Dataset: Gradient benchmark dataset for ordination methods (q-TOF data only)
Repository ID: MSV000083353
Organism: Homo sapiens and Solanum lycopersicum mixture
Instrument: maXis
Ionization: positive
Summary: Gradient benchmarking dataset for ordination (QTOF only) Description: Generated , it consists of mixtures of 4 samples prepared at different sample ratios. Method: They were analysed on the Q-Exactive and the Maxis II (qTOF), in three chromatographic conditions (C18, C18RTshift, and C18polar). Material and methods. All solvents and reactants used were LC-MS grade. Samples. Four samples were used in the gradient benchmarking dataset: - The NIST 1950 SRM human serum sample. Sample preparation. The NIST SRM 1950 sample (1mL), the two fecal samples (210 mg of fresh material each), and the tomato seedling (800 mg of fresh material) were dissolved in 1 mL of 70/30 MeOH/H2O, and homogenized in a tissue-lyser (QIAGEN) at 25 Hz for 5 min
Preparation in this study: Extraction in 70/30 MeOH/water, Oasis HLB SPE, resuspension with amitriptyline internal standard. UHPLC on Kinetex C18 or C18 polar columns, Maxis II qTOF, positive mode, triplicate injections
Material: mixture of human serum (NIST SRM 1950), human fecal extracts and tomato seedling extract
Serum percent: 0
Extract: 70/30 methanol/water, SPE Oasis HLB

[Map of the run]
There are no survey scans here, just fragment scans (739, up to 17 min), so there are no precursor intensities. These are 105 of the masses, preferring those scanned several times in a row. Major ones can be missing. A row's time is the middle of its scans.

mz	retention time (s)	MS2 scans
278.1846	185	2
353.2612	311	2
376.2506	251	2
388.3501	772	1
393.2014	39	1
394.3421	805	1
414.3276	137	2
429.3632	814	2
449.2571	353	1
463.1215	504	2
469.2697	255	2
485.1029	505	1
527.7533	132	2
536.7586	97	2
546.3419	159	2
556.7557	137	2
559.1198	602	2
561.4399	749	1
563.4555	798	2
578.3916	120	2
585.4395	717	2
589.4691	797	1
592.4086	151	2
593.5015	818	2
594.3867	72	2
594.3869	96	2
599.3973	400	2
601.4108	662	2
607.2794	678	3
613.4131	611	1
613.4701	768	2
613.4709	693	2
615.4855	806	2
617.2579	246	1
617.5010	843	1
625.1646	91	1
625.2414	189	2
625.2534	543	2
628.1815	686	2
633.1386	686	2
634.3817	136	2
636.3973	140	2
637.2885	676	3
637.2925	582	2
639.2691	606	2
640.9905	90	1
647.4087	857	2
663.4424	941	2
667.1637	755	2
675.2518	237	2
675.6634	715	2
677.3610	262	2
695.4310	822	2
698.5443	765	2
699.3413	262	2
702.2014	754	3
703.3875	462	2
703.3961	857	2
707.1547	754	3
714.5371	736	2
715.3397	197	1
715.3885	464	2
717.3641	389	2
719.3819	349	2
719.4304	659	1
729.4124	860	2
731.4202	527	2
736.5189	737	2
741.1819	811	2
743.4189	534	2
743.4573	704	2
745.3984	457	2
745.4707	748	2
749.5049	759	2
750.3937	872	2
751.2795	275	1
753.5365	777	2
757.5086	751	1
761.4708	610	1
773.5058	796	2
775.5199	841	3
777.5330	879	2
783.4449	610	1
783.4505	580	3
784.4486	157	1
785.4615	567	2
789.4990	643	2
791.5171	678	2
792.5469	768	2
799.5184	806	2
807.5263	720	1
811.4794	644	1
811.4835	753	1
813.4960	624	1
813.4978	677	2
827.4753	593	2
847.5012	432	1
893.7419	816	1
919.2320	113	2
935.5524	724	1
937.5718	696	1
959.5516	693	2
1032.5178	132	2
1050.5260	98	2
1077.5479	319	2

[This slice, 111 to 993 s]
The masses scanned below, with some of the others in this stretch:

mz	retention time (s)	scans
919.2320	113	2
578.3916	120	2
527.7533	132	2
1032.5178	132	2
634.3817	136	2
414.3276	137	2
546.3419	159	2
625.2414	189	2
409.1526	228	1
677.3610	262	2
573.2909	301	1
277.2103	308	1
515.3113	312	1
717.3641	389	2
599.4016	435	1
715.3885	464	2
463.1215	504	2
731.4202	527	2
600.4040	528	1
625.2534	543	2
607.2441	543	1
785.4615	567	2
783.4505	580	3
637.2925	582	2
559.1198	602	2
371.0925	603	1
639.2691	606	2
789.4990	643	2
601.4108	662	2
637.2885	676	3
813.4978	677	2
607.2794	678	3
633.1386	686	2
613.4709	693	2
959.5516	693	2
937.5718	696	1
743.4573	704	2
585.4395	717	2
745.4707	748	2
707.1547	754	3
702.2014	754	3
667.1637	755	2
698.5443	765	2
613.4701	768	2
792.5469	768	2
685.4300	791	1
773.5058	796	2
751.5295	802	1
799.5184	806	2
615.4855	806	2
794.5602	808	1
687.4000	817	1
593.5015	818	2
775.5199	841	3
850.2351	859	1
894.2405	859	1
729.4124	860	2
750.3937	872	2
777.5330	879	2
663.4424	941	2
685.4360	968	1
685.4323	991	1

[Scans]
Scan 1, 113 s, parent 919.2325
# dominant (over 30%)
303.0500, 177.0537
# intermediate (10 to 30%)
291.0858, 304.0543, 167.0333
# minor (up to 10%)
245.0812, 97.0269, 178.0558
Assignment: Ion formula probably C45H43O21+.
Annotated peaks: 303.0500 C15H11O7+; 291.0858 C15H15O6+; 245.0812 C14H13O4+; 177.0537 C10H9O3+; 167.0333 C8H7O4+; 97.0269 C5H5O2+

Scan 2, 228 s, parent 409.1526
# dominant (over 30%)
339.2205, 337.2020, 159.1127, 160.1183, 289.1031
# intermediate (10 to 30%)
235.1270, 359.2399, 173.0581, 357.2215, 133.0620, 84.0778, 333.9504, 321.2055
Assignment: Ion formula C20H26ClN2O5+; adduct and structure open. A better scan would help confirm this.

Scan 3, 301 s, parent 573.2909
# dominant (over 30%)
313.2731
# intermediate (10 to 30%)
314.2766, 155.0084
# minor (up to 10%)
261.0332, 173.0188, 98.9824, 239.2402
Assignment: Ion formula probably C30H47NaO7P+. Another ion of the same compound would help confirm this.
Annotated peaks: 313.2731 C19H37O3+

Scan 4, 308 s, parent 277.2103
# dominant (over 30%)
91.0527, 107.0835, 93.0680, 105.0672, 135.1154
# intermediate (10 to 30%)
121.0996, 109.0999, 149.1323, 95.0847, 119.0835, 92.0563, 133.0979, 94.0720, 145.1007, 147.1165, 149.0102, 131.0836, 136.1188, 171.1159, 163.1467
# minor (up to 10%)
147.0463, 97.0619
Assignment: Ion formula probably C16H30NaO2+.
Annotated peaks: 149.1323 C11H17+; 147.1165 C11H15+; 97.0619 C4H10NaO+

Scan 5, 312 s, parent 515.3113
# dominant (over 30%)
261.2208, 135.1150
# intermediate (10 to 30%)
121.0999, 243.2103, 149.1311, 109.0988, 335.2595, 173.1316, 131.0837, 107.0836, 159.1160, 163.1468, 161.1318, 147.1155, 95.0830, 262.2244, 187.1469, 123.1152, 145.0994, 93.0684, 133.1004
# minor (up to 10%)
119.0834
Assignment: Ion formula probably C22H48N2O9P+. Another ion of the same compound would help confirm this.
Annotated peaks: 261.2208 C18H29O+; 243.2103 C18H27+; 187.1469 C14H19+; 173.1316 C13H17+; 163.1468 C12H19+; 161.1318 C12H17+; 159.1160 C12H15+; 149.1311 C11H17+; 147.1155 C11H15+; 145.0994 C11H13+; 135.1150 C10H15+; 133.1004 C10H13+; 131.0837 C10H11+; 123.1152 C9H15+; 121.0999 C9H13+; 107.0836 C8H11+; 93.0684 C7H9+

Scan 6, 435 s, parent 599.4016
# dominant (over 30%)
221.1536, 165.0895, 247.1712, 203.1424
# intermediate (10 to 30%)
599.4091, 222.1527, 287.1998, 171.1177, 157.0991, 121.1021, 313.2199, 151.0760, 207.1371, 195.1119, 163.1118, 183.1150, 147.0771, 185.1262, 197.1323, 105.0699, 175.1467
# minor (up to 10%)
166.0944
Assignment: Ion formula probably C40H55O4+. Likely class: Prenol lipids.
Annotated peaks: 599.4091 precursor; 287.1998 C19H27O2+; 247.1712 C16H23O2+; 221.1536 C14H21O2+; 207.1371 C13H19O2+; 203.1424 C14H19O+; 197.1323 C15H17+; 183.1150 C14H15+; 175.1467 C13H19+; 171.1177 C13H15+; 165.0895 C10H13O2+; 163.1118 C11H15O+; 151.0760 C9H11O2+; 121.1021 C9H13+; 105.0699 C8H9+

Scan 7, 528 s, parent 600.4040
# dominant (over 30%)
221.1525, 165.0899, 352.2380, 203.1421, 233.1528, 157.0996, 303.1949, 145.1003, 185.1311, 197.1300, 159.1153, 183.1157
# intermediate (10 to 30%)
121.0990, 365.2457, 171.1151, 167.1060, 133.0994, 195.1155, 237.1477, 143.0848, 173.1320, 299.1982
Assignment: Tentatively the lipid LPC 24:4 (C32H58NO7P, [M+H]+). A better scan would help confirm this.
Annotated peaks: 365.2457 C18H38O5P+; 303.1949 C19H27O3+; 237.1477 C14H21O3+; 233.1528 C15H21O2+; 221.1525 C14H21O2+; 203.1421 C14H19O+; 185.1311 C14H17+; 173.1320 C13H17+; 171.1151 C13H15+; 167.1060 C10H15O2+; 165.0899 C10H13O2+; 159.1153 C12H15+; 157.0996 C12H13+; 145.1003 C11H13+; 143.0848 C11H11+; 133.0994 C10H13+

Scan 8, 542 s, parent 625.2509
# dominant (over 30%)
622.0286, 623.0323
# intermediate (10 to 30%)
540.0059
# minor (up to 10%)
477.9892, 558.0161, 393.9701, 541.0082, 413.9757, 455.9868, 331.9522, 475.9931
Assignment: Ion formula probably C36H37N2O8+. A better scan would help confirm this. Much of the strong signal is not assigned to this ion.

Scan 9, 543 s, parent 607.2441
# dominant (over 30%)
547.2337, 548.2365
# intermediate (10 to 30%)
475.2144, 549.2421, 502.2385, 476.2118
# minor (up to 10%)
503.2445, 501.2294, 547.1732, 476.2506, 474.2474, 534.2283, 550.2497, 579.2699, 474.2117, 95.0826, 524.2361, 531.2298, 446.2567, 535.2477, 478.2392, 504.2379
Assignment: Ion formula probably C36H35N2O7+. Another ion of the same compound would help confirm this.
Annotated peaks: 548.2365 C35H34NO5+; 547.1732 C34H27O7+; 534.2283 C34H32NO5+; 502.2385 C34H32NO3+; 476.2118 C28H30NO6+; 474.2474 C33H32NO2+

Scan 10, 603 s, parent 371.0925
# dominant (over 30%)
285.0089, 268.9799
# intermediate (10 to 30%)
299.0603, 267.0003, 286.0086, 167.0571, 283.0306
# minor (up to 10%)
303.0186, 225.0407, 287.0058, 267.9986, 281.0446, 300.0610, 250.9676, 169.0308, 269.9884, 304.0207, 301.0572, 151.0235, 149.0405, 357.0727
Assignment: Reads as siloxane background ion.

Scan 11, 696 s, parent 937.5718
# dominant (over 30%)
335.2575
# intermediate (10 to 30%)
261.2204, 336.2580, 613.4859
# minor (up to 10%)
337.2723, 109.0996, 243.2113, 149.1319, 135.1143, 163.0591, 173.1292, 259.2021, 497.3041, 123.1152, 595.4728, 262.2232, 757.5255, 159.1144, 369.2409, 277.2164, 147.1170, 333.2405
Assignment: Ion formula probably C51H86O13P+. Another ion of the same compound would help confirm this.
Annotated peaks: 337.2723 C21H37O3+; 335.2575 C21H35O3+; 277.2164 C18H29O2+; 261.2204 C18H29O+; 243.2113 C18H27+; 163.0591 C6H11O5+; 149.1319 C11H17+; 147.1170 C11H15+; 123.1152 C9H15+; 109.0996 C8H13+

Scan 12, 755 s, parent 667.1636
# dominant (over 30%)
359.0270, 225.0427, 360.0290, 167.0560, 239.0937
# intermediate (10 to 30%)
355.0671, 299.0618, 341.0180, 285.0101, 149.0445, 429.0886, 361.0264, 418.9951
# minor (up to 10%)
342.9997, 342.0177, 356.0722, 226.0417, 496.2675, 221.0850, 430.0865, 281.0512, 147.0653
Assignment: Reads as siloxane background ion.

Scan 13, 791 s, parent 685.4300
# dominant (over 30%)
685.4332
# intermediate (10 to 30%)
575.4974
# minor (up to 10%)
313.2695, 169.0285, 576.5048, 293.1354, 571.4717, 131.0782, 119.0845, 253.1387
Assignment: Ion formula probably C42H63NaO4P+. Another ion of the same compound would help confirm this.

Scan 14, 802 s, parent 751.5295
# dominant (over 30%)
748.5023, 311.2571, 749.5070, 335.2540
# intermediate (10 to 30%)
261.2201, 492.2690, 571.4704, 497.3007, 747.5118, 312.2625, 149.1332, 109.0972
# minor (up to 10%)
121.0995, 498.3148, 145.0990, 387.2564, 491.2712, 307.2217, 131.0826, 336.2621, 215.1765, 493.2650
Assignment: Ion formula probably C43H76O8P+.

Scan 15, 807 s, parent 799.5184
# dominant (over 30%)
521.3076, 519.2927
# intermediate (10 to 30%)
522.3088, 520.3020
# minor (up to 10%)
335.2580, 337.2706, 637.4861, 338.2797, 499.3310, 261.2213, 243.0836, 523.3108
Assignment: Ion formula probably C45H77NaO8P+. Another ion of the same compound would help confirm this.

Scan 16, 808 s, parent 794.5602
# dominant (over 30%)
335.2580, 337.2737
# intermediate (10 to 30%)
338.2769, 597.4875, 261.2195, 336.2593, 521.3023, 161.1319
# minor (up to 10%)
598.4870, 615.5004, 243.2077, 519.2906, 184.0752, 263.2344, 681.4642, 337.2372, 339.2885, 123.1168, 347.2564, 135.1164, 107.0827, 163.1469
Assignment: Probably PA 42:6, C45H77O8P, as [M+NH4]+.
Annotated peaks: 681.4642 C42H66O5P+; 521.3023 C29H46O6P+; 347.2564 C22H35O3+; 339.2885 C21H39O3+; 337.2737 C21H37O3+; 337.2372 C20H33O4+; 335.2580 C21H35O3+; 263.2344 C18H31O+; 261.2195 C18H29O+; 243.2077 C18H27+; 163.1469 C12H19+; 161.1319 C12H17+; 135.1164 C10H15+; 123.1168 C9H15+

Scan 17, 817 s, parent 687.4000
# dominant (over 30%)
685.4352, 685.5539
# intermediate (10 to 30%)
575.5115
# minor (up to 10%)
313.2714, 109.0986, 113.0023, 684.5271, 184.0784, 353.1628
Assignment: Ion formula probably C44H56NaO5+. Another ion of the same compound would help confirm this.

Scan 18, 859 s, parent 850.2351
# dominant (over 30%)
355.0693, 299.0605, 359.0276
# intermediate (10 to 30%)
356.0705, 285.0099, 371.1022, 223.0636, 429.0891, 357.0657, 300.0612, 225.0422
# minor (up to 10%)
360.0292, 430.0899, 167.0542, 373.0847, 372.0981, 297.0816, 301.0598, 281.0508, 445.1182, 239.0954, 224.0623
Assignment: Reads as siloxane background ion.

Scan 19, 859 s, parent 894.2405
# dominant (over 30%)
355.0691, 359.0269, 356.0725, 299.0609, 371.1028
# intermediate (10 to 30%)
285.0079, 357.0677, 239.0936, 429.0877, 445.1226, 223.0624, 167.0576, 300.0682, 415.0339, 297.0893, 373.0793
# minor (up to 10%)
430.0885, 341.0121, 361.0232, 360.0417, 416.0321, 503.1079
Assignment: Reads as siloxane background ion.

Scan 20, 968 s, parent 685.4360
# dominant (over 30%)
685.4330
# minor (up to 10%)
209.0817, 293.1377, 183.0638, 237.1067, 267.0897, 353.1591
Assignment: Ion formula C42H63NaO4P+; adduct and structure open. Another ion of the same compound would help confirm this.

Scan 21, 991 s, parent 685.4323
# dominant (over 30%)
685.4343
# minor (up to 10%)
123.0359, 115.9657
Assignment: Tentatively Tris(2,4-di-tert-butylphenyl)phosphate, CC(C)(C)c1ccc(OP(=O)(Oc2ccc(C(C)(C)C)cc2C(C)(C)C)Oc2ccc(C(C)(C)C)cc2C(C)(C)C)c(C(C)(C)C)c1 (C42H63O4P, [M+Na]+). Another ion of the same compound would help confirm this.

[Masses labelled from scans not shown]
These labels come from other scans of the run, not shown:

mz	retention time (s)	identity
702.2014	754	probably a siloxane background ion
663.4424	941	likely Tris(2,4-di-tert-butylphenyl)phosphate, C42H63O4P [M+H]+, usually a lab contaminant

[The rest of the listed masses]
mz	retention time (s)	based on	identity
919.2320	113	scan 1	tentatively C45H43O21+
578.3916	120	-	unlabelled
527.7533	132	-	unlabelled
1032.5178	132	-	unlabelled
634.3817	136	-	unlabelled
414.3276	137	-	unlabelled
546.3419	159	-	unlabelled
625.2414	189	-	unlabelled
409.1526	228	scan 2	probably C20H26ClN2O5+
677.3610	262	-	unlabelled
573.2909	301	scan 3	tentatively C30H47NaO7P+
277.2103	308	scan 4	tentatively C16H30NaO2+
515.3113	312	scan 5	tentatively C22H48N2O9P+
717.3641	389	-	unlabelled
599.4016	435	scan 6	tentatively C40H55O4+
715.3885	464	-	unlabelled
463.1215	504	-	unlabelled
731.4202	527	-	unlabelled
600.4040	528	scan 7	tentatively LPC 24:4, C32H58NO7P [M+H]+
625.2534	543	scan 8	tentatively C36H37N2O8+ (the spectrum may be mixed)
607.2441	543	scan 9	tentatively C36H35N2O7+
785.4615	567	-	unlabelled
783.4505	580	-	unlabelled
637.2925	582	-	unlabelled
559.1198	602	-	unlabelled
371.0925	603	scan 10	probably a siloxane background ion
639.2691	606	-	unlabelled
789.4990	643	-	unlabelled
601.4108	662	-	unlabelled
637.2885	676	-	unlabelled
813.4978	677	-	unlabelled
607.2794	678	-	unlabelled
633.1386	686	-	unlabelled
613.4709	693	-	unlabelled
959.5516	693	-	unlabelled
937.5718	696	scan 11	tentatively C51H86O13P+
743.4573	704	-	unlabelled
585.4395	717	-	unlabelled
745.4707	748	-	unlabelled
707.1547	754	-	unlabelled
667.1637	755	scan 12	probably a siloxane background ion
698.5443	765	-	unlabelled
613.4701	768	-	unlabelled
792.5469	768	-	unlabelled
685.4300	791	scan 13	tentatively C42H63NaO4P+
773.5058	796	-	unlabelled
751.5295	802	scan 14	tentatively C43H76O8P+
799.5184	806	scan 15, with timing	probably [M+Na]+ of the molecule that gives 794.5602 (likely PA 42:6)
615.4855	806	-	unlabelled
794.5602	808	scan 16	likely PA 42:6, C45H77O8P [M+NH4]+
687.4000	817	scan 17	tentatively C44H56NaO5+
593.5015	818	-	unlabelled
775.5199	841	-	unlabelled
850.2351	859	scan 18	probably a siloxane background ion
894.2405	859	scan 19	probably a siloxane background ion
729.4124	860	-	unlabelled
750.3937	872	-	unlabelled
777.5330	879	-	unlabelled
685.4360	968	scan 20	probably C42H63NaO4P+
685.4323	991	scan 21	tentatively Tris(2,4-di-tert-butylphenyl)phosphate, C42H63O4P [M+Na]+, usually a lab contaminant

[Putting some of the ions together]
- At 808 s, 2 masses probably come from one molecule, likely PA 42:6 (C45H77O8P): 794.5602 [M+NH4]+ and 799.5184 [M+Na]+.